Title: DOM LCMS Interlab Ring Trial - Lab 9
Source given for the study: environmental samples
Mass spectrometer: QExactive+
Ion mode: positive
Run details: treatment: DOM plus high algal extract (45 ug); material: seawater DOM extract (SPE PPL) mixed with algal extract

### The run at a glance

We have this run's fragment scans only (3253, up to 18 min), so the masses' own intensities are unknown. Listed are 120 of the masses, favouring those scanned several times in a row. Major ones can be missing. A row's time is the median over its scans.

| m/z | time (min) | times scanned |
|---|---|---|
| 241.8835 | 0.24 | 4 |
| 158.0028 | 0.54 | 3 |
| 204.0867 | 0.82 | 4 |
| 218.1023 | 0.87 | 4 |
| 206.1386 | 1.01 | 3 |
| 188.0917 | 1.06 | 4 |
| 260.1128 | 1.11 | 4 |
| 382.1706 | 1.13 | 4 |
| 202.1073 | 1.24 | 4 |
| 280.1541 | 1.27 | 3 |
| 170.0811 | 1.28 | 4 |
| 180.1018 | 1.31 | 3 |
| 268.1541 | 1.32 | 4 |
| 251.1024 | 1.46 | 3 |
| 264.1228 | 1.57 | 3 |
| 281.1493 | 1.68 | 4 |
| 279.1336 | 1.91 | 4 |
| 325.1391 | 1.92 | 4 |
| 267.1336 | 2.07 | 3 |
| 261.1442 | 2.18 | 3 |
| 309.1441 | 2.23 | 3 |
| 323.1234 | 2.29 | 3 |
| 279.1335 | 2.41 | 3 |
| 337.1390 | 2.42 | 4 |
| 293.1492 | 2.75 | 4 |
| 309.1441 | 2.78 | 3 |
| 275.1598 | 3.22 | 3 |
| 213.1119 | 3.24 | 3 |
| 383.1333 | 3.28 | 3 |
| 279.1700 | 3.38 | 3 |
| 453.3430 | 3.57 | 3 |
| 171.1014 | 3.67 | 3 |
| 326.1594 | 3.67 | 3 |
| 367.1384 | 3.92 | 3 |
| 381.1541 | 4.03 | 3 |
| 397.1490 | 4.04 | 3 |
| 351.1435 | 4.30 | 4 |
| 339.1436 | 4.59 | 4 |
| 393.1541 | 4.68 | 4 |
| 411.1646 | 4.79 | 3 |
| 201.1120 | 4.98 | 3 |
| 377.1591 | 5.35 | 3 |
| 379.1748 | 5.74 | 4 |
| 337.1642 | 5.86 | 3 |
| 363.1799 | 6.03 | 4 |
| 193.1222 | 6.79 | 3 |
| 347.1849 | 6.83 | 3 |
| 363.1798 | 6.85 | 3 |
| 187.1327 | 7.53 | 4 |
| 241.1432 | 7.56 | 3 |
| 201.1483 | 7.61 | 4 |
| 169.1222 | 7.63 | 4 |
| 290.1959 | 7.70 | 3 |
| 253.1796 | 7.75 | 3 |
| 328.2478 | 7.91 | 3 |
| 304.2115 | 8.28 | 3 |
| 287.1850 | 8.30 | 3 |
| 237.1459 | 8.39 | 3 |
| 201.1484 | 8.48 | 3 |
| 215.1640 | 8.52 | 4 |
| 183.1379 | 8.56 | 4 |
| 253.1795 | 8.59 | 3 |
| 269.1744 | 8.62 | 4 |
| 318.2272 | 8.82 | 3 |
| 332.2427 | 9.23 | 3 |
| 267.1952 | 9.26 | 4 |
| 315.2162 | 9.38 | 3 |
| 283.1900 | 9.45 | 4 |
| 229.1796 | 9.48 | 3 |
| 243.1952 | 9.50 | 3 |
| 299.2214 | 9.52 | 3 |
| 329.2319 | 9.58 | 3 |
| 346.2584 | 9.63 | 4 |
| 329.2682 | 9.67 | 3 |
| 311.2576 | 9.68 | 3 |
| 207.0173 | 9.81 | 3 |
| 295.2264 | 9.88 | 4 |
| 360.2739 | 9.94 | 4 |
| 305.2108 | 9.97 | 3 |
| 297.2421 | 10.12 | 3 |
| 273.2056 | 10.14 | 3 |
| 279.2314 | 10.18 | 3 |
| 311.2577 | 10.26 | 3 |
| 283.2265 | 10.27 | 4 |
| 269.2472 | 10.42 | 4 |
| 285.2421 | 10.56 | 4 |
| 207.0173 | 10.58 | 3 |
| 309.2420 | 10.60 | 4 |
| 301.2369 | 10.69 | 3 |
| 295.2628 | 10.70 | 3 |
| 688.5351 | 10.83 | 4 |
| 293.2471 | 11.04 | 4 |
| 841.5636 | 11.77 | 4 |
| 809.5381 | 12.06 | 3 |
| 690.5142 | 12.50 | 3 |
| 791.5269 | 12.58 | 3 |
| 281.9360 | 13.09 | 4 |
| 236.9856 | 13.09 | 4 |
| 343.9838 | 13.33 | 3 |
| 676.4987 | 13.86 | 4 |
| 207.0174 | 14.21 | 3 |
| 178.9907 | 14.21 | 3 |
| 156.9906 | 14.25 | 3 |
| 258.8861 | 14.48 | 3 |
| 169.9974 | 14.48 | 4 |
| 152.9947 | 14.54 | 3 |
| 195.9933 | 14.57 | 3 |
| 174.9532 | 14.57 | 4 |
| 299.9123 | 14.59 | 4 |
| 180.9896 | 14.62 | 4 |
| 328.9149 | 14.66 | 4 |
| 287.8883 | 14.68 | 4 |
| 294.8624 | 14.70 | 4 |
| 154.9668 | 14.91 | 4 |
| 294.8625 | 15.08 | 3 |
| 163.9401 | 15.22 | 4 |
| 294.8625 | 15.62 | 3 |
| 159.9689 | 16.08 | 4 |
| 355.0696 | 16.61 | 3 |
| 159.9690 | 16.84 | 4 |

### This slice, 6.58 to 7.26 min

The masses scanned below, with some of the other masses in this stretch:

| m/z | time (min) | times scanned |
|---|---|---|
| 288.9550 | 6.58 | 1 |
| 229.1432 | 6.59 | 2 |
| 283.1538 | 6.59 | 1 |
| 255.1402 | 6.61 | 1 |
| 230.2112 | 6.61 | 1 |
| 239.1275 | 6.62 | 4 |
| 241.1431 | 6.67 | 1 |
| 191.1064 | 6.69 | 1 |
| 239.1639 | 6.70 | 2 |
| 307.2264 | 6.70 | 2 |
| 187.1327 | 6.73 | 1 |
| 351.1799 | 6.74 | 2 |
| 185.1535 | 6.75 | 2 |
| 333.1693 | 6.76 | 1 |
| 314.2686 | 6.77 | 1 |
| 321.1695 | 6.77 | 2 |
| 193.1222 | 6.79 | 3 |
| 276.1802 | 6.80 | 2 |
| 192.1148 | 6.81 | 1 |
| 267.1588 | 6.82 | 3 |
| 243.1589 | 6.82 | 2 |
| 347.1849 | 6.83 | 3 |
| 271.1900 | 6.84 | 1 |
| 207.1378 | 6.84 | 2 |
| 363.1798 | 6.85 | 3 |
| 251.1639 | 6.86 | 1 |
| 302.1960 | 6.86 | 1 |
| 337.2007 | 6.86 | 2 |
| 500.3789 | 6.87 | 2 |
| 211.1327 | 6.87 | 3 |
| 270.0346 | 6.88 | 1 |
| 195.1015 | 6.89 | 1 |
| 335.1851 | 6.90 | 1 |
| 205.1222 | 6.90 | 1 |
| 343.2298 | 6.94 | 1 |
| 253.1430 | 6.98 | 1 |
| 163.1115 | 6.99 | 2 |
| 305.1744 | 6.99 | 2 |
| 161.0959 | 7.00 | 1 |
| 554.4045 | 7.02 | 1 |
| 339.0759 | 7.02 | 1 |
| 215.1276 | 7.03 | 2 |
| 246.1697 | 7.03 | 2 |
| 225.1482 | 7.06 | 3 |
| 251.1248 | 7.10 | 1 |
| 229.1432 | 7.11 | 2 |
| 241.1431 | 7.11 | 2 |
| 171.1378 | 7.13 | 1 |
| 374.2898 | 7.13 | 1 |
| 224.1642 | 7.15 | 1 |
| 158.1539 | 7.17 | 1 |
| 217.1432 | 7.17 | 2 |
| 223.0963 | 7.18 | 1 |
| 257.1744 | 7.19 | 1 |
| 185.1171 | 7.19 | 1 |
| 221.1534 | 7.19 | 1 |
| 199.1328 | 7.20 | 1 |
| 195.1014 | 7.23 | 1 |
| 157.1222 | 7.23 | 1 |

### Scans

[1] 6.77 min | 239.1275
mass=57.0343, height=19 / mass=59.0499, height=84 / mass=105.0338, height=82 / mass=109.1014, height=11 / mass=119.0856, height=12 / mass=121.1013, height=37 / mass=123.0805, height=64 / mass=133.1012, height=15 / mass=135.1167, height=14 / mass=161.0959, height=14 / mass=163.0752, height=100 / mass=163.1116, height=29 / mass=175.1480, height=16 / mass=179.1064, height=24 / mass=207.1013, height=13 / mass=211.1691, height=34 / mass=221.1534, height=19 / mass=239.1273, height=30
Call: Ion C13H19O4+, likely [M+H]+ of C13H18O4; structure open. Confidence 0.89.
Peaks:
  m/z 57.0343 C3H5O+ loss of C10H14O3
  m/z 59.0499 C3H7O+ loss of C10H12O3
  m/z 105.0338 C7H5O+ loss of C6H14O3
  m/z 109.1014 C8H13+ loss of C5H6O4
  m/z 119.0856 C9H11+ loss of C4H8O4
  m/z 121.1013 C9H13+ loss of C4H6O4
  m/z 123.0805 C8H11O+ loss of C5H8O3
  m/z 133.1012 C10H13+ loss of C3H6O4
  m/z 135.1167 C10H15+ loss of C3H4O4
  m/z 161.0959 C11H13O+ loss of C2H6O3
  m/z 163.0752 C10H11O2+ loss of C3H8O2
  m/z 163.1116 C11H15O+ loss of C2H4O3
  m/z 179.1064 C11H15O2+ loss of C2H4O2
  m/z 207.1013 C12H15O3+ loss of CH4O
  m/z 239.1273 precursor

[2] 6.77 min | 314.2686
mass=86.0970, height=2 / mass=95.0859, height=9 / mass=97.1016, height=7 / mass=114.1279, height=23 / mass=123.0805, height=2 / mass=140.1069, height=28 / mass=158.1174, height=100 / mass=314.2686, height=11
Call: Composition C18H36NO3+; not identified further. Confidence 1.00.
Peaks:
  m/z 95.0859 C7H11+
  m/z 97.1016 C7H13+
  m/z 114.1279 C7H16N+
  m/z 140.1069 C8H14NO+ loss of C10H22O2
  m/z 158.1174 C8H16NO2+ loss of C10H20O
  m/z 314.2686 precursor

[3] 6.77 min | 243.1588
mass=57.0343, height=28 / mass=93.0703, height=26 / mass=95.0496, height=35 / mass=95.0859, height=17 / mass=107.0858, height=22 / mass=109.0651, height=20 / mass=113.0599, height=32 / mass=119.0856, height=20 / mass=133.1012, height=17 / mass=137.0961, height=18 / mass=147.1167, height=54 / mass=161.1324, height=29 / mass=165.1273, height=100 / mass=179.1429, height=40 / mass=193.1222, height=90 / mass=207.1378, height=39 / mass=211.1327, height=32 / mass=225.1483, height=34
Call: Ion C13H23O4+, likely [M+H]+ of C13H22O4; structure open. Confidence 0.95.
Peaks:
  m/z 57.0343 C3H5O+ loss of C10H18O3
  m/z 93.0703 C7H9+ loss of C6H14O4
  m/z 95.0496 C6H7O+ loss of C7H16O3
  m/z 95.0859 C7H11+ loss of C6H12O4
  m/z 107.0858 C8H11+ loss of C5H12O4
  m/z 109.0651 C7H9O+ loss of C6H14O3
  m/z 113.0599 C6H9O2+ loss of C7H14O2
  m/z 119.0856 C9H11+
  m/z 133.1012 C10H13+
  m/z 137.0961 C9H13O+ loss of C4H10O3
  m/z 147.1167 C11H15+
  m/z 161.1324 C12H17+
  m/z 165.1273 C11H17O+ loss of C2H6O3
  m/z 179.1429 C12H19O+ loss of CH2O2 + H2O
  m/z 193.1222 C12H17O2+
  m/z 207.1378 C13H19O2+ loss of 2 H2O
  m/z 211.1327 C12H19O3+ loss of CH4O
  m/z 225.1483 C13H21O3+ loss of H2O

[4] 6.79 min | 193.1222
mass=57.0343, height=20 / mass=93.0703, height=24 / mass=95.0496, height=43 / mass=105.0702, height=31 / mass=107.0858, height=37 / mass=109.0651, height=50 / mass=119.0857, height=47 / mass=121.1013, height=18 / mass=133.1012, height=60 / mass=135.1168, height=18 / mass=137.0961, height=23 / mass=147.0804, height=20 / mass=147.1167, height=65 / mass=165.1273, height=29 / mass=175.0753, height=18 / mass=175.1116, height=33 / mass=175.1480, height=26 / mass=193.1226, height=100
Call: Composition C12H17O2+; not identified further. Confidence 1.00.
Peaks:
  m/z 57.0343 C3H5O+ loss of C9H12O
  m/z 93.0703 C7H9+ loss of C5H8O2
  m/z 95.0496 C6H7O+ loss of C6H10O
  m/z 105.0702 C8H9+ loss of C4H8O2
  m/z 107.0858 C8H11+ loss of C4H6O2
  m/z 109.0651 C7H9O+ loss of C5H8O
  m/z 119.0857 C9H11+ loss of C3H6O2
  m/z 121.1013 C9H13+ loss of C3H4O2
  m/z 133.1012 C10H13+ loss of C2H4O2
  m/z 135.1168 C10H15+ loss of C2H2O2
  m/z 137.0961 C9H13O+ loss of C3H4O
  m/z 147.0804 C10H11O+ loss of C2H6O
  m/z 147.1167 C11H15+ loss of CH2O2
  m/z 165.1273 C11H17O+ loss of CO
  m/z 175.1116 C12H15O+ loss of H2O
  m/z 193.1226 precursor

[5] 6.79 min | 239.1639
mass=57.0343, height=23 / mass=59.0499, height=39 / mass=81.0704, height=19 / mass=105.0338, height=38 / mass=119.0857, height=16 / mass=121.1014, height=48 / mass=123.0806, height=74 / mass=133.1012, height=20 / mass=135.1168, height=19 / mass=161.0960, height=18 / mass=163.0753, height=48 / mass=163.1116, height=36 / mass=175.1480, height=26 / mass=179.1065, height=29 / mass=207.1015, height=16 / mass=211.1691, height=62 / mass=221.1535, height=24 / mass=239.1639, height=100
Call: Composition C14H23O3+; not identified further. Confidence 0.99.
Peaks:
  m/z 57.0343 C3H5O+ loss of C11H18O2
  m/z 59.0499 C3H7O+ loss of C11H16O2
  m/z 81.0704 C6H9+ loss of C8H14O3
  m/z 105.0338 C7H5O+
  m/z 119.0857 C9H11+ loss of C5H12O3
  m/z 121.1014 C9H13+ loss of C5H10O3
  m/z 123.0806 C8H11O+ loss of C6H12O2
  m/z 133.1012 C10H13+ loss of C4H10O3
  m/z 135.1168 C10H15+ loss of C4H8O3
  m/z 161.0960 C11H13O+
  m/z 163.1116 C11H15O+ loss of C3H8O2
  m/z 175.1480 C13H19+ loss of CH2O2 + H2O
  m/z 179.1065 C11H15O2+ loss of C3H8O
  m/z 211.1691 C13H23O2+ loss of CO
  m/z 221.1535 C14H21O2+ loss of H2O
  m/z 239.1639 precursor

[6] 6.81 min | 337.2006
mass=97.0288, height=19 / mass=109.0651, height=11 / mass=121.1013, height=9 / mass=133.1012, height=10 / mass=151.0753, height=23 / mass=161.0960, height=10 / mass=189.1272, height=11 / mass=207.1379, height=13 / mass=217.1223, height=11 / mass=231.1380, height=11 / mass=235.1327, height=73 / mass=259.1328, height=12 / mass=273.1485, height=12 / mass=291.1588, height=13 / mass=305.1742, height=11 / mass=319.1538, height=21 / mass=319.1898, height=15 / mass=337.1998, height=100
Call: Composition C19H29O5+; not identified further. Confidence 1.00.
Peaks:
  m/z 97.0288 C5H5O2+
  m/z 109.0651 C7H9O+
  m/z 121.1013 C9H13+
  m/z 133.1012 C10H13+
  m/z 151.0753 C9H11O2+ loss of C10H18O3
  m/z 161.0960 C11H13O+ loss of C8H16O4
  m/z 189.1272 C13H17O+ loss of C6H12O4
  m/z 207.1379 C13H19O2+ loss of C6H10O3
  m/z 217.1223 C14H17O2+ loss of C5H12O3
  m/z 231.1380 C15H19O2+ loss of C4H10O3
  m/z 235.1327 C14H19O3+ loss of C5H10O2
  m/z 259.1328 C16H19O3+
  m/z 273.1485 C17H21O3+
  m/z 291.1588 C17H23O4+ loss of C2H6O
  m/z 337.1998 precursor

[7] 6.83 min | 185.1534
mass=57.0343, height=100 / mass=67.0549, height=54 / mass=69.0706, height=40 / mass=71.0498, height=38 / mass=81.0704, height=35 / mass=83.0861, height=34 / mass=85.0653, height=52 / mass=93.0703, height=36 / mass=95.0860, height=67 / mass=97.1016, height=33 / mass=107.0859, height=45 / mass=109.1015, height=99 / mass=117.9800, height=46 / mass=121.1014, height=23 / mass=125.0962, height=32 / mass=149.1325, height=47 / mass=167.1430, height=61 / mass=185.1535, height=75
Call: Ion C11H21O2+, likely [M+H]+ of C11H20O2; structure open. Confidence 0.91.
Peaks:
  m/z 57.0343 C3H5O+ loss of C8H16O
  m/z 67.0549 C5H7+ loss of C6H14O2
  m/z 69.0706 C5H9+ loss of C6H12O2
  m/z 71.0498 C4H7O+ loss of C7H14O
  m/z 81.0704 C6H9+ loss of C5H12O2
  m/z 83.0861 C6H11+ loss of C5H10O2
  m/z 85.0653 C5H9O+ loss of C6H12O
  m/z 93.0703 C7H9+
  m/z 95.0860 C7H11+ loss of C4H10O2
  m/z 97.1016 C7H13+ loss of C4H8O2
  m/z 107.0859 C8H11+
  m/z 109.1015 C8H13+ loss of C3H8O2
  m/z 121.1014 C9H13+
  m/z 125.0962 C8H13O+ loss of C3H8O
  m/z 149.1325 C11H17+ loss of 2 H2O
  m/z 167.1430 C11H19O+ loss of H2O
  m/z 185.1535 precursor

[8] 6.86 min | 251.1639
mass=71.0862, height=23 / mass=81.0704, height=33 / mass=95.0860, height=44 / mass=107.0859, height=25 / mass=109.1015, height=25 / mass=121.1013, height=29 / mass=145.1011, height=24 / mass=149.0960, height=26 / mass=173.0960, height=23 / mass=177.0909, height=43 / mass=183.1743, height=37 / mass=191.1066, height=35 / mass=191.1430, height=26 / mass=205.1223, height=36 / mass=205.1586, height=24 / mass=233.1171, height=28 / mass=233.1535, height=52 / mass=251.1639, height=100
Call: Ion C15H23O3+, likely [M+H]+ of C15H22O3; structure open. Confidence 0.92.
Peaks:
  m/z 71.0862 C5H11+ loss of C10H12O3
  m/z 81.0704 C6H9+ loss of C9H14O3
  m/z 95.0860 C7H11+ loss of C8H12O3
  m/z 107.0859 C8H11+ loss of C7H12O3
  m/z 109.1015 C8H13+ loss of C7H10O3
  m/z 121.1013 C9H13+ loss of C6H10O3
  m/z 145.1011 C11H13+ loss of C4H10O3
  m/z 149.0960 C10H13O+ loss of C5H10O2
  m/z 173.0960 C12H13O+
  m/z 177.0909 C11H13O2+ loss of C4H10O
  m/z 191.1066 C12H15O2+ loss of C3H8O
  m/z 191.1430 C13H19O+ loss of C2H4O2
  m/z 205.1223 C13H17O2+ loss of C2H6O
  m/z 205.1586 C14H21O+ loss of CH2O2
  m/z 233.1535 C15H21O2+ loss of H2O
  m/z 251.1639 precursor

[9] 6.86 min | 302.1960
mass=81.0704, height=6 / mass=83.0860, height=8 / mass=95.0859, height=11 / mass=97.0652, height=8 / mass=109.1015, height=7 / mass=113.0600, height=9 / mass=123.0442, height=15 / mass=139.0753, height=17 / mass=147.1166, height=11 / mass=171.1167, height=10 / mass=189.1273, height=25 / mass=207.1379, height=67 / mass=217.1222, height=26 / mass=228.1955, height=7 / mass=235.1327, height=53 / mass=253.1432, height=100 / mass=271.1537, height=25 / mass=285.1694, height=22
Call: Ion C15H28NO5+, likely [M+NH4]+ of C15H24O5; structure open. Confidence 0.97.
Peaks:
  m/z 81.0704 C6H9+
  m/z 83.0860 C6H11+
  m/z 95.0859 C7H11+
  m/z 97.0652 C6H9O+
  m/z 109.1015 C8H13+ loss of C7H15NO5
  m/z 113.0600 C6H9O2+ loss of C9H19NO3
  m/z 123.0442 C7H7O2+
  m/z 139.0753 C8H11O2+ loss of C7H17NO3
  m/z 147.1166 C11H15+
  m/z 171.1167 C13H15+
  m/z 189.1273 C13H17O+
  m/z 207.1379 C13H19O2+
  m/z 217.1222 C14H17O2+
  m/z 228.1955 C13H26NO2+ loss of C2H2O3
  m/z 235.1327 C14H19O3+
  m/z 253.1432 C14H21O4+
  m/z 271.1537 C14H23O5+ loss of CH5N
  m/z 285.1694 C15H25O5+ loss of NH3

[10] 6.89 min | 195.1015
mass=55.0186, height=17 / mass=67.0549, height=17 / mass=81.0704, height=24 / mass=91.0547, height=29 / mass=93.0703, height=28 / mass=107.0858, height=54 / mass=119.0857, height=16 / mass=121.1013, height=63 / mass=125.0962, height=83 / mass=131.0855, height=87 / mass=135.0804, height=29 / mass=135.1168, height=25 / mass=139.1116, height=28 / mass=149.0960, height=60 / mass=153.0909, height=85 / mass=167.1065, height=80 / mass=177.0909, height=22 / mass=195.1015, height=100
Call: Composition C11H15O3+; not identified further. Confidence 1.00.
Peaks:
  m/z 55.0186 C3H3O+ loss of C8H12O2
  m/z 67.0549 C5H7+ loss of C6H8O3
  m/z 81.0704 C6H9+ loss of C5H6O3
  m/z 91.0547 C7H7+ loss of C4H8O3
  m/z 93.0703 C7H9+ loss of C4H6O3
  m/z 107.0858 C8H11+ loss of C3H4O3
  m/z 119.0857 C9H11+ loss of C2H4O3
  m/z 121.1013 C9H13+ loss of C2H2O3
  m/z 125.0962 C8H13O+ loss of C3H2O2
  m/z 131.0855 C10H11+ loss of CH2O2 + H2O
  m/z 135.0804 C9H11O+ loss of C2H4O2
  m/z 139.1116 C9H15O+ loss of C2O2
  m/z 149.0960 C10H13O+ loss of CH2O2
  m/z 153.0909 C9H13O2+ loss of C2H2O
  m/z 167.1065 C10H15O2+ loss of CO
  m/z 177.0909 C11H13O2+ loss of H2O
  m/z 195.1015 precursor

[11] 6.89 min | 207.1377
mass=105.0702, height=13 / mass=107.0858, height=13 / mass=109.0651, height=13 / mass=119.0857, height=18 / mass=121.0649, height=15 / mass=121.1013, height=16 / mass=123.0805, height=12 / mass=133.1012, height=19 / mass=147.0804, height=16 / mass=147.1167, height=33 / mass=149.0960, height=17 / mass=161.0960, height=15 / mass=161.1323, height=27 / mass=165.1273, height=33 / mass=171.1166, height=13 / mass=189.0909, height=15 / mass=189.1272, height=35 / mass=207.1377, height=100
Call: Composition C13H19O2+; not identified further. Confidence 1.00.
Peaks:
  m/z 105.0702 C8H9+ loss of C5H10O2
  m/z 107.0858 C8H11+ loss of C5H8O2
  m/z 109.0651 C7H9O+ loss of C6H10O
  m/z 119.0857 C9H11+ loss of C4H8O2
  m/z 121.0649 C8H9O+ loss of C5H10O
  m/z 121.1013 C9H13+ loss of C4H6O2
  m/z 123.0805 C8H11O+ loss of C5H8O
  m/z 133.1012 C10H13+ loss of C3H6O2
  m/z 147.0804 C10H11O+ loss of C3H8O
  m/z 147.1167 C11H15+ loss of C2H4O2
  m/z 149.0960 C10H13O+ loss of C3H6O
  m/z 161.0960 C11H13O+ loss of C2H6O
  m/z 161.1323 C12H17+ loss of CH2O2
  m/z 165.1273 C11H17O+ loss of C2H2O
  m/z 171.1166 C13H15+ loss of 2 H2O
  m/z 189.1272 C13H17O+ loss of H2O
  m/z 207.1377 precursor

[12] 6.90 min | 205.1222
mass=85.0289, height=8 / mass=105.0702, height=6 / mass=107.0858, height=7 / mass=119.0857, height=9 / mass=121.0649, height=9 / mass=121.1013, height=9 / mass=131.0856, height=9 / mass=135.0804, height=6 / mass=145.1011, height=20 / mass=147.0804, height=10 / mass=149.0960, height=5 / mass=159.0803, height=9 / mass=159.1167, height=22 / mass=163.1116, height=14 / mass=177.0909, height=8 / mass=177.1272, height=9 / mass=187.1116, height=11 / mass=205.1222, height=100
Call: Composition C13H17O2+; not identified further. Confidence 1.00.
Peaks:
  m/z 85.0289 C4H5O2+ loss of C9H12
  m/z 105.0702 C8H9+ loss of C5H8O2
  m/z 107.0858 C8H11+ loss of C5H6O2
  m/z 119.0857 C9H11+ loss of C4H6O2
  m/z 121.0649 C8H9O+ loss of C5H8O
  m/z 121.1013 C9H13+ loss of C4H4O2
  m/z 131.0856 C10H11+ loss of C3H6O2
  m/z 135.0804 C9H11O+ loss of C4H6O
  m/z 145.1011 C11H13+ loss of C2H4O2
  m/z 147.0804 C10H11O+ loss of C3H6O
  m/z 149.0960 C10H13O+ loss of C3H4O
  m/z 159.0803 C11H11O+ loss of C2H6O
  m/z 159.1167 C12H15+ loss of CH2O2
  m/z 163.1116 C11H15O+ loss of C2H2O
  m/z 177.0909 C11H13O2+ loss of C2H4
  m/z 177.1272 C12H17O+ loss of CO
  m/z 187.1116 C13H15O+ loss of H2O
  m/z 205.1222 precursor

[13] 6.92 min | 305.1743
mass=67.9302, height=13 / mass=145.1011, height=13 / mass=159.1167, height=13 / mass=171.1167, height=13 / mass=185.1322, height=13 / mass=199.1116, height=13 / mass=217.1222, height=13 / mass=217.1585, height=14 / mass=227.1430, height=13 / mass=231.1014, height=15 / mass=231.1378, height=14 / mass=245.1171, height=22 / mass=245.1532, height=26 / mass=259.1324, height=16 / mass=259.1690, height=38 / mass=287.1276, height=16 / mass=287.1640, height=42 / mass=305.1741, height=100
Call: Composition C18H25O4+; not identified further. Confidence 1.00.
Peaks:
  m/z 145.1011 C11H13+ loss of C7H12O4
  m/z 159.1167 C12H15+ loss of C6H10O4
  m/z 171.1167 C13H15+ loss of C5H10O4
  m/z 185.1322 C14H17+ loss of C4H8O4
  m/z 199.1116 C14H15O+ loss of C4H10O3
  m/z 217.1222 C14H17O2+ loss of C4H8O2
  m/z 217.1585 C15H21O+ loss of C3H4O3
  m/z 227.1430 C16H19O+ loss of C2H6O3
  m/z 231.1014 C14H15O3+ loss of C4H10O
  m/z 231.1378 C15H19O2+ loss of C3H6O2
  m/z 245.1171 C15H17O3+ loss of C3H8O
  m/z 245.1532 C16H21O2+ loss of C2H4O2
  m/z 259.1690 C17H23O2+ loss of CH2O2
  m/z 287.1640 C18H23O3+ loss of H2O
  m/z 305.1741 precursor

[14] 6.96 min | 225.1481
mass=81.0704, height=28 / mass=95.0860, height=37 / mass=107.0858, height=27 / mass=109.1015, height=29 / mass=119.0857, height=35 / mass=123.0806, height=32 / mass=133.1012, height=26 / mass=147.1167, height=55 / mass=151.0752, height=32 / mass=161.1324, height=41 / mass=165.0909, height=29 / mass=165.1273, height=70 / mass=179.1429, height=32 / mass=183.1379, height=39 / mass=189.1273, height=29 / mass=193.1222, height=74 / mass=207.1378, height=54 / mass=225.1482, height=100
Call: Composition C13H21O3+; not identified further. Confidence 1.00.
Peaks:
  m/z 81.0704 C6H9+ loss of C7H12O3
  m/z 95.0860 C7H11+ loss of C6H10O3
  m/z 107.0858 C8H11+ loss of C5H10O3
  m/z 109.1015 C8H13+ loss of C5H8O3
  m/z 119.0857 C9H11+ loss of C4H10O3
  m/z 123.0806 C8H11O+ loss of C5H10O2
  m/z 133.1012 C10H13+ loss of C3H8O3
  m/z 147.1167 C11H15+ loss of C2H6O3
  m/z 151.0752 C9H11O2+ loss of C4H10O
  m/z 161.1324 C12H17+ loss of CH2O2 + H2O
  m/z 165.0909 C10H13O2+ loss of C3H8O
  m/z 165.1273 C11H17O+ loss of C2H4O2
  m/z 179.1429 C12H19O+ loss of CH2O2
  m/z 183.1379 C11H19O2+ loss of C2H2O
  m/z 189.1273 C13H17O+ loss of 2 H2O
  m/z 193.1222 C12H17O2+ loss of CH4O
  m/z 207.1378 C13H19O2+ loss of H2O
  m/z 225.1482 precursor
Chance of each structure for C13H20O3 [M+H]+:
  Methyl jasmonate, CCC=CCC1C(=O)CCC1CC(=O)OC, p=0.19
  something else, p=0.81

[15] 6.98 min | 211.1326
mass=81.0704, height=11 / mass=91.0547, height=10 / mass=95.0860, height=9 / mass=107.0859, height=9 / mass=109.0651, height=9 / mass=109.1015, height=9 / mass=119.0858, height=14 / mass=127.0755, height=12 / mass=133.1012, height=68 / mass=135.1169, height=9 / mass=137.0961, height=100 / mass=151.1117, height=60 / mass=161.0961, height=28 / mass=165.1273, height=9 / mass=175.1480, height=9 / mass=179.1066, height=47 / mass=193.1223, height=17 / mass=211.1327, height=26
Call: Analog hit: Methyl jasmonate | CCC=CCC1C(=O)CCC1CC(=O)OC | [M+H]+ | delta -14.0157 | -CH2. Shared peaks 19, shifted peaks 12. So [M+H]+ of C12H18O3. Most simply one CH2 fewer (demethylated form or lower homolog), position undetermined. The formula is firmer than the structure.
Peaks:
  m/z 81.0704 C6H9+ loss of C6H10O3
  m/z 91.0547 C7H7+ loss of C5H12O3
  m/z 95.0860 C7H11+ loss of C5H8O3
  m/z 107.0859 C8H11+ loss of C4H8O3
  m/z 109.0651 C7H9O+ loss of C5H10O2
  m/z 109.1015 C8H13+ loss of C4H6O3
  m/z 119.0858 C9H11+ loss of C3H8O3
  m/z 133.1012 C10H13+ loss of C2H6O3
  m/z 135.1169 C10H15+ loss of C2H4O3
  m/z 137.0961 C9H13O+ loss of C3H6O2
  m/z 151.1117 C10H15O+ loss of C2H4O2
  m/z 161.0961 C11H13O+
  m/z 165.1273 C11H17O+ loss of CH2O2
  m/z 179.1066 C11H15O2+ loss of CH4O
  m/z 193.1223 C12H17O2+ loss of H2O
  m/z 211.1327 precursor

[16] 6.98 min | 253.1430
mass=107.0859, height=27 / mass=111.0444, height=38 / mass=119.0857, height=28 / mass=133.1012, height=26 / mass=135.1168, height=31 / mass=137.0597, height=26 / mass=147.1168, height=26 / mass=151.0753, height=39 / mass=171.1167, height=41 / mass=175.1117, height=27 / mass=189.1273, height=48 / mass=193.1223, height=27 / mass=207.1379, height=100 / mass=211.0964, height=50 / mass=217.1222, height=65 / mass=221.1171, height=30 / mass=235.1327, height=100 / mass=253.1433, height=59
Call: Ion C14H21O4+, likely [M+H]+ of C14H20O4; structure open. Confidence 0.93.
Peaks:
  m/z 107.0859 C8H11+ loss of C6H10O4
  m/z 111.0444 C6H7O2+ loss of C8H14O2
  m/z 119.0857 C9H11+ loss of C5H10O4
  m/z 133.1012 C10H13+ loss of C4H8O4
  m/z 135.1168 C10H15+ loss of C4H6O4
  m/z 137.0597 C8H9O2+ loss of C6H12O2
  m/z 147.1168 C11H15+ loss of C3H6O4
  m/z 151.0753 C9H11O2+ loss of C5H10O2
  m/z 171.1167 C13H15+
  m/z 175.1117 C12H15O+ loss of C2H6O3
  m/z 189.1273 C13H17O+ loss of CH2O2 + H2O
  m/z 193.1223 C12H17O2+ loss of C2H4O2
  m/z 207.1379 C13H19O2+ loss of CH2O2
  m/z 211.0964 C11H15O4+ loss of C3H6
  m/z 217.1222 C14H17O2+ loss of 2 H2O
  m/z 221.1171 C13H17O3+ loss of CH4O
  m/z 235.1327 C14H19O3+ loss of H2O
  m/z 253.1433 precursor

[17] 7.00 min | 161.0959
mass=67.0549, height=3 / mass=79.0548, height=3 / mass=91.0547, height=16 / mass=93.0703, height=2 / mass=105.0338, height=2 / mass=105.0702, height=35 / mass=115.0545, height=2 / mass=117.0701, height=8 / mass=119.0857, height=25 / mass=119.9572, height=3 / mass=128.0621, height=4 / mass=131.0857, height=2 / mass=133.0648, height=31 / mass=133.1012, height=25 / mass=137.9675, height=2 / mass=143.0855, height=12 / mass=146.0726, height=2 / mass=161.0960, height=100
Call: Composition C11H13O+; not identified further. Confidence 1.00.
Peaks:
  m/z 67.0549 C5H7+ loss of C6H6O
  m/z 79.0548 C6H7+ loss of C5H6O
  m/z 91.0547 C7H7+ loss of C4H6O
  m/z 93.0703 C7H9+ loss of C4H4O
  m/z 105.0338 C7H5O+ loss of C4H8
  m/z 105.0702 C8H9+ loss of C3H4O
  m/z 115.0545 C9H7+ loss of C2H6O
  m/z 117.0701 C9H9+ loss of C2H4O
  m/z 119.0857 C9H11+ loss of C2H2O
  m/z 128.0621 C10H8+•
  m/z 131.0857 C10H11+ loss of CH2O
  m/z 133.0648 C9H9O+ loss of C2H4
  m/z 133.1012 C10H13+ loss of CO
  m/z 143.0855 C11H11+ loss of H2O
  m/z 161.0960 precursor

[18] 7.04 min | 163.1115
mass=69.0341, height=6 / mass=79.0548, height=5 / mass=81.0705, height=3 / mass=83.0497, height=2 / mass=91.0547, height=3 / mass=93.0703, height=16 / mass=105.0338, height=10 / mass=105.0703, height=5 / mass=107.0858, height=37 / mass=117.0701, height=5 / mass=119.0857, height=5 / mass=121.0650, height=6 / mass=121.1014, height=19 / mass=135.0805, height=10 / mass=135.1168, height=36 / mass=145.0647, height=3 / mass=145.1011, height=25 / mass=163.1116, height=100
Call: Composition C11H15O+; not identified further. Confidence 1.00.
Peaks:
  m/z 69.0341 C4H5O+ loss of C7H10
  m/z 79.0548 C6H7+ loss of C5H8O
  m/z 81.0705 C6H9+ loss of C5H6O
  m/z 83.0497 C5H7O+ loss of C6H8
  m/z 91.0547 C7H7+ loss of C4H8O
  m/z 93.0703 C7H9+ loss of C4H6O
  m/z 105.0338 C7H5O+ loss of C4H10
  m/z 105.0703 C8H9+ loss of C3H6O
  m/z 107.0858 C8H11+ loss of C3H4O
  m/z 117.0701 C9H9+ loss of C2H6O
  m/z 119.0857 C9H11+ loss of C2H4O
  m/z 121.0650 C8H9O+ loss of C3H6
  m/z 121.1014 C9H13+ loss of C2H2O
  m/z 135.0805 C9H11O+ loss of C2H4
  m/z 135.1168 C10H15+ loss of CO
  m/z 145.1011 C11H13+ loss of H2O
  m/z 163.1116 precursor

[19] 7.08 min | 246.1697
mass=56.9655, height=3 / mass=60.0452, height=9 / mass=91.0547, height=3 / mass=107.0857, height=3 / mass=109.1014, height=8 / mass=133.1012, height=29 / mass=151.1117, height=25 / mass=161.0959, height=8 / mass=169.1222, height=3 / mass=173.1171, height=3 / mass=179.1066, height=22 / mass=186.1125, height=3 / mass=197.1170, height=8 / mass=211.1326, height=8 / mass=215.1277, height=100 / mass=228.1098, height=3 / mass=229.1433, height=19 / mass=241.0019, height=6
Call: Composition C12H24NO4+; not identified further. Confidence 1.00.
Peaks:
  m/z 109.1014 C8H13+ loss of C4H11NO4
  m/z 133.1012 C10H13+
  m/z 151.1117 C10H15O+
  m/z 161.0959 C11H13O+
  m/z 179.1066 C11H15O2+
  m/z 197.1170 C11H17O3+
  m/z 211.1326 C12H19O3+ loss of H2O + NH3
  m/z 215.1277 C11H19O4+ loss of CH5N
  m/z 229.1433 C12H21O4+ loss of NH3

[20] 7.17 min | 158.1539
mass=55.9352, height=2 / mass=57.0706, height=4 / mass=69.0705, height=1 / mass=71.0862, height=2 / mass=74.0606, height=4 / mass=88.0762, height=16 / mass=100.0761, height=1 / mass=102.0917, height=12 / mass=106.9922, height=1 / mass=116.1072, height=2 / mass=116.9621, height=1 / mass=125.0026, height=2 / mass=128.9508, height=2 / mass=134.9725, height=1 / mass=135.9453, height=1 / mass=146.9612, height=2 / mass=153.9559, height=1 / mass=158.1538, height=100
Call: Ion C9H20NO+, likely [M+H]+ of C9H19NO; structure open. Confidence 0.99.
Peaks:
  m/z 57.0706 C4H9+ loss of C5H11NO
  m/z 69.0705 C5H9+ loss of C4H11NO
  m/z 71.0862 C5H11+ loss of C4H9NO
  m/z 74.0606 C3H8NO+ loss of C6H12
  m/z 88.0762 C4H10NO+ loss of C5H10
  m/z 100.0761 C5H10NO+ loss of C4H10
  m/z 102.0917 C5H12NO+ loss of C4H8
  m/z 116.1072 C6H14NO+ loss of C3H6
  m/z 158.1538 precursor
Chance of each structure for C9H19NO [M+H]+:
  Nonanamide, CCCCCCCCC(N)=O, p=0.32
  something else, p=0.68

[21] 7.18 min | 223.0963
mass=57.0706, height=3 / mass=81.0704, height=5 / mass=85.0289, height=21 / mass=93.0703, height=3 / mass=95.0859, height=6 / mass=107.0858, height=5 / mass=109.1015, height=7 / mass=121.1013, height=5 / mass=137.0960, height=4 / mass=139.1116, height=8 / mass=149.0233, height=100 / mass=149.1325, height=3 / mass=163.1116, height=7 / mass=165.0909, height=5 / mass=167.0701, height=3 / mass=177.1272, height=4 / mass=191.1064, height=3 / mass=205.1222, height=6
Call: Ion C12H15O4+, likely [M+H]+ of C12H14O4; structure open. Confidence 0.99.
Peaks:
  m/z 81.0704 C6H9+ loss of C6H6O4
  m/z 85.0289 C4H5O2+ loss of C8H10O2
  m/z 95.0859 C7H11+ loss of C5H4O4
  m/z 107.0858 C8H11+ loss of C4H4O4
  m/z 109.1015 C8H13+ loss of C4H2O4
  m/z 121.1013 C9H13+ loss of C3H2O4
  m/z 139.1116 C9H15O+ loss of C3O3
  m/z 149.0233 C8H5O3+ loss of C4H10O
  m/z 165.0909 C10H13O2+ loss of C2H2O2

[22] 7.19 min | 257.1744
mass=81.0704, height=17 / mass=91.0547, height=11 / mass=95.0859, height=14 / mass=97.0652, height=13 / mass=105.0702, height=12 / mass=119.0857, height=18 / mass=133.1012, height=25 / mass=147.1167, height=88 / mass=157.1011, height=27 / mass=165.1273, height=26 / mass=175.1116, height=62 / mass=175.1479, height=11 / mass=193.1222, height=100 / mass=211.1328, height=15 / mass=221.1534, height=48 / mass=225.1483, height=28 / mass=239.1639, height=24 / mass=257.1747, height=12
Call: Ion C14H25O4+, likely [M+H]+ of C14H24O4; structure open. Confidence 0.81.
Peaks:
  m/z 81.0704 C6H9+ loss of C8H16O4
  m/z 91.0547 C7H7+
  m/z 95.0859 C7H11+ loss of C7H14O4
  m/z 97.0652 C6H9O+ loss of C8H16O3
  m/z 105.0702 C8H9+
  m/z 119.0857 C9H11+
  m/z 133.1012 C10H13+
  m/z 147.1167 C11H15+
  m/z 157.1011 C12H13+
  m/z 165.1273 C11H17O+ loss of C3H8O3
  m/z 175.1116 C12H15O+
  m/z 175.1479 C13H19+
  m/z 193.1222 C12H17O2+
  m/z 211.1328 C12H19O3+ loss of C2H6O
  m/z 221.1534 C14H21O2+ loss of 2 H2O
  m/z 225.1483 C13H21O3+ loss of CH4O
  m/z 239.1639 C14H23O3+ loss of H2O
  m/z 257.1747 precursor

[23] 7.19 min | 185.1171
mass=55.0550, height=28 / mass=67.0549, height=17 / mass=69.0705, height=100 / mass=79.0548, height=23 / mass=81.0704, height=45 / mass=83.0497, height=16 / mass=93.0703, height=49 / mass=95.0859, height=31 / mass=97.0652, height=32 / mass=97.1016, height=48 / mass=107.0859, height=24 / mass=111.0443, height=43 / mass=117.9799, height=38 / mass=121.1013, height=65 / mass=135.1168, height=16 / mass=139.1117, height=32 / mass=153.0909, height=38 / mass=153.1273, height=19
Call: Ion C10H17O3+, likely [M+H]+ of C10H16O3; structure open. Confidence 0.76.
Peaks:
  m/z 55.0550 C4H7+ loss of C6H10O3
  m/z 67.0549 C5H7+ loss of C5H10O3
  m/z 69.0705 C5H9+ loss of C5H8O3
  m/z 79.0548 C6H7+ loss of C4H10O3
  m/z 81.0704 C6H9+ loss of C4H8O3
  m/z 83.0497 C5H7O+ loss of C5H10O2
  m/z 93.0703 C7H9+ loss of C3H8O3
  m/z 95.0859 C7H11+ loss of C3H6O3
  m/z 97.0652 C6H9O+ loss of C4H8O2
  m/z 97.1016 C7H13+ loss of C3H4O3
  m/z 107.0859 C8H11+ loss of C2H6O3
  m/z 111.0443 C6H7O2+ loss of C4H10O
  m/z 121.1013 C9H13+ loss of CH2O2 + H2O
  m/z 139.1117 C9H15O+ loss of CH2O2
  m/z 153.0909 C9H13O2+ loss of CH4O
Chance of each structure:
  Sebacic acid, O=C(O)CCCCCCCCC(=O)O as [M+H-H2O]+, p=0.18
  oxacycloundecane-2,11-dione, O=C1CCCCCCCCC(=O)O1 as [M+H]+, p=0.03
  something else, p=0.79

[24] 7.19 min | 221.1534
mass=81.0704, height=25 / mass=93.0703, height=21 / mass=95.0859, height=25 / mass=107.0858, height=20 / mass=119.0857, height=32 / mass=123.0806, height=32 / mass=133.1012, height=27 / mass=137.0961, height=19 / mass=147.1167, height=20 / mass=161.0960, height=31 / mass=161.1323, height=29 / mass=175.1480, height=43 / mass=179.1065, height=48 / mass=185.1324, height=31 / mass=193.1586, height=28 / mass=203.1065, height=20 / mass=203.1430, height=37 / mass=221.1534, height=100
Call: Appears at about the same time as scan 22, and the two masses fit one molecule, C14H24O4, as [M+H]+ there and [M+H-2H2O]+ here. So this ion is probably C14H21O2+.
Peaks:
  m/z 81.0704 C6H9+ loss of C8H12O2
  m/z 93.0703 C7H9+ loss of C7H12O2
  m/z 95.0859 C7H11+ loss of C7H10O2
  m/z 107.0858 C8H11+ loss of C6H10O2
  m/z 119.0857 C9H11+ loss of C5H10O2
  m/z 123.0806 C8H11O+ loss of C6H10O
  m/z 133.1012 C10H13+ loss of C4H8O2
  m/z 137.0961 C9H13O+ loss of C5H8O
  m/z 147.1167 C11H15+ loss of C3H6O2
  m/z 161.0960 C11H13O+ loss of C3H8O
  m/z 161.1323 C12H17+ loss of C2H4O2
  m/z 175.1480 C13H19+ loss of CH2O2
  m/z 179.1065 C11H15O2+ loss of C3H6
  m/z 185.1324 C14H17+ loss of 2 H2O
  m/z 193.1586 C13H21O+ loss of CO
  m/z 203.1430 C14H19O+ loss of H2O
  m/z 221.1534 precursor

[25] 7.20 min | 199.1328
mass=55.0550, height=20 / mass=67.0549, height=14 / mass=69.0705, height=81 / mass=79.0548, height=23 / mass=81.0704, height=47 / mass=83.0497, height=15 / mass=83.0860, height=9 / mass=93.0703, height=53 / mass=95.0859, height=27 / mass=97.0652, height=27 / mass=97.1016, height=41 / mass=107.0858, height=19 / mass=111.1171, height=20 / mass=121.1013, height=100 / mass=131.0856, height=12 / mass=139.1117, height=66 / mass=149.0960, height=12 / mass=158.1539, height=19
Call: Composition C11H19O3+; not identified further. Confidence 1.00.
Peaks:
  m/z 55.0550 C4H7+ loss of C7H12O3
  m/z 67.0549 C5H7+ loss of C6H12O3
  m/z 69.0705 C5H9+ loss of C6H10O3
  m/z 79.0548 C6H7+ loss of C5H12O3
  m/z 81.0704 C6H9+ loss of C5H10O3
  m/z 83.0497 C5H7O+ loss of C6H12O2
  m/z 83.0860 C6H11+ loss of C5H8O3
  m/z 93.0703 C7H9+ loss of C4H10O3
  m/z 95.0859 C7H11+ loss of C4H8O3
  m/z 97.0652 C6H9O+ loss of C5H10O2
  m/z 97.1016 C7H13+ loss of C4H6O3
  m/z 107.0858 C8H11+ loss of C3H8O3
  m/z 111.1171 C8H15+ loss of C3H4O3
  m/z 121.1013 C9H13+ loss of C2H6O3
  m/z 131.0856 C10H11+
  m/z 139.1117 C9H15O+ loss of C2H4O2
  m/z 149.0960 C10H13O+

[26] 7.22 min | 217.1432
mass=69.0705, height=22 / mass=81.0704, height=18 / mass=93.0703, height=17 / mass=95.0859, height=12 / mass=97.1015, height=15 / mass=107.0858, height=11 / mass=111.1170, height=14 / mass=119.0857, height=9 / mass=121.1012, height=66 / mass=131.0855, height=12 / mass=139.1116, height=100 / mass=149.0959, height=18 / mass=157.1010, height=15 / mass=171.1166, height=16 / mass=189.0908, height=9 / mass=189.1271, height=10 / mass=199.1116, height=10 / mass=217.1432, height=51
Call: Formula C11H20O4, ion [M+H]+. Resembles 10-Methoxy-10-oxodecanoic acid (COC(=O)CCCCCCCCC(=O)O) but not peak for peak; possibly an isomer.
Peaks:
  m/z 69.0705 C5H9+ loss of C6H12O4
  m/z 81.0704 C6H9+ loss of C5H12O4
  m/z 93.0703 C7H9+
  m/z 95.0859 C7H11+ loss of C4H10O4
  m/z 97.1015 C7H13+ loss of C4H8O4
  m/z 107.0858 C8H11+
  m/z 111.1170 C8H15+ loss of C3H6O4
  m/z 119.0857 C9H11+
  m/z 121.1012 C9H13+
  m/z 131.0855 C10H11+
  m/z 139.1116 C9H15O+ loss of C2H6O3
  m/z 149.0959 C10H13O+
  m/z 217.1432 precursor

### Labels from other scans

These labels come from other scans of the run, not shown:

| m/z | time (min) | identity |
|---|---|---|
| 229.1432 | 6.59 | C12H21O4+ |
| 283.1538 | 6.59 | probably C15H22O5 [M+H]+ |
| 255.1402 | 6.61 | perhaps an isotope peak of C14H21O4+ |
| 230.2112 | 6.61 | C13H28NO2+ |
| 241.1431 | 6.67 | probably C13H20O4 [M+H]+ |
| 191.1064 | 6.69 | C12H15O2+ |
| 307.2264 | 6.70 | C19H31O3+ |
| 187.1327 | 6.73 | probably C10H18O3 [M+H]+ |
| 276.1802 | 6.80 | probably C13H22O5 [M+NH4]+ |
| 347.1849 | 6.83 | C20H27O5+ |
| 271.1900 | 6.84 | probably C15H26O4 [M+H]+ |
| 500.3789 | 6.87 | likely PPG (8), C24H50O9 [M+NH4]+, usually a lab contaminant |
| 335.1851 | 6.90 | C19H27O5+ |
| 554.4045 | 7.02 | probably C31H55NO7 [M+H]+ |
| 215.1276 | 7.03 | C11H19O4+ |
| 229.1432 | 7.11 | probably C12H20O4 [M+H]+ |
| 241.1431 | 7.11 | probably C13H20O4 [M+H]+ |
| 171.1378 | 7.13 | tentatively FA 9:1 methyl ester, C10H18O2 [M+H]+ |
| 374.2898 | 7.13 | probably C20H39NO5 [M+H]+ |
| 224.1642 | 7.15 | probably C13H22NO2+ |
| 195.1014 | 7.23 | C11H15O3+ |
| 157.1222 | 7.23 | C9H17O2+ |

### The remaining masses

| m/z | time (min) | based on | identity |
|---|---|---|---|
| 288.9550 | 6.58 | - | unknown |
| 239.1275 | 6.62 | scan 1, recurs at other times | probably C13H18O4 [M+H]+ (perhaps background, or a peak's tail) |
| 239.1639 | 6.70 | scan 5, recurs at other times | C14H23O3+ (perhaps background, or a peak's tail) |
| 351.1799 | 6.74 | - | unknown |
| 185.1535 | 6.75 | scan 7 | probably C11H20O2 [M+H]+ |
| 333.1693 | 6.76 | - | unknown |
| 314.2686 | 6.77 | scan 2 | C18H36NO3+ |
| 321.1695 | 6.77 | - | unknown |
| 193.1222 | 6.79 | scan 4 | C12H17O2+ |
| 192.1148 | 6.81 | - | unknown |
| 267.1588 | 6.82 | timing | probably [M+H-H2O]+ of the molecule that gives 302.1960 (C15H24O5) |
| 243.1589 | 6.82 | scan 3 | probably C13H22O4 [M+H]+ |
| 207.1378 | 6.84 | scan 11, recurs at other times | C13H19O2+ (perhaps background, or a peak's tail) |
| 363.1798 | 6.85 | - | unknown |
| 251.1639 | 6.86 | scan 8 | probably C15H22O3 [M+H]+ |
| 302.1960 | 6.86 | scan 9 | probably C15H24O5 [M+NH4]+ |
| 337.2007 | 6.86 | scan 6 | C19H29O5+ |
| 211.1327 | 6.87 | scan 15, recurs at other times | probably C12H18O3 [M+H]+ (perhaps background, or a peak's tail) |
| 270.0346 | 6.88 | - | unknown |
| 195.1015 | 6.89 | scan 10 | C11H15O3+ |
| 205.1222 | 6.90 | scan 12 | C13H17O2+ |
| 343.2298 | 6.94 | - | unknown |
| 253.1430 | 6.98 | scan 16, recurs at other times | probably C14H20O4 [M+H]+ (perhaps background, or a peak's tail) |
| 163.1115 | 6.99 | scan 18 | C11H15O+ |
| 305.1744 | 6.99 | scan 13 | C18H25O4+ |
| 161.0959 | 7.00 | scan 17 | C11H13O+ |
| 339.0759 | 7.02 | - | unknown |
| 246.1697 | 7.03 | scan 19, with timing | probably [M+NH4]+ of the molecule that gives 229.1432 (C12H20O4) |
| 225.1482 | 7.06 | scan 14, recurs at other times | C13H21O3+ (perhaps background, or a peak's tail) |
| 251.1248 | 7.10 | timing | probably [M+Na]+ of the molecule that gives 229.1432 (C12H20O4) |
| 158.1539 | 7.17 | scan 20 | probably C9H19NO [M+H]+ |
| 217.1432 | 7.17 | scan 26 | tentatively 10-Methoxy-10-oxodecanoic acid or an isomer, C11H20O4 [M+H]+, usually a lab contaminant |
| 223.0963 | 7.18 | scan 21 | probably C12H14O4 [M+H]+ |
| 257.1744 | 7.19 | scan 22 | probably C14H24O4 [M+H]+ |
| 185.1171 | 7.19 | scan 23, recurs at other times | probably C10H16O3 [M+H]+ (perhaps background, or a peak's tail) |
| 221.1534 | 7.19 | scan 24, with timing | probably [M+H-2H2O]+ of the molecule that gives 257.1744 (C14H24O4) |
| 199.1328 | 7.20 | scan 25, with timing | probably [M+H-H2O]+ of the molecule that gives 217.1432 (tentatively 10-Methoxy-10-oxodecanoic acid or an isomer), usually a lab contaminant |

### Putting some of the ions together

- At 6.86 min, 2 masses probably come from one molecule, C15H24O5: 302.1960 [M+NH4]+ and 267.1588 [M+H-H2O]+.
- At 7.11 min, 3 masses probably come from one molecule, C12H20O4: 229.1432 [M+H]+, 251.1248 [M+Na]+ and 246.1697 [M+NH4]+.
- At 7.17 min, 2 masses probably come from one molecule, tentatively 10-Methoxy-10-oxodecanoic acid or an isomer (C11H20O4), usually a lab contaminant: 217.1432 [M+H]+ and 199.1328 [M+H-H2O]+.
- At 7.19 min, 2 masses probably come from one molecule, C14H24O4: 257.1744 [M+H]+ and 221.1534 [M+H-2H2O]+.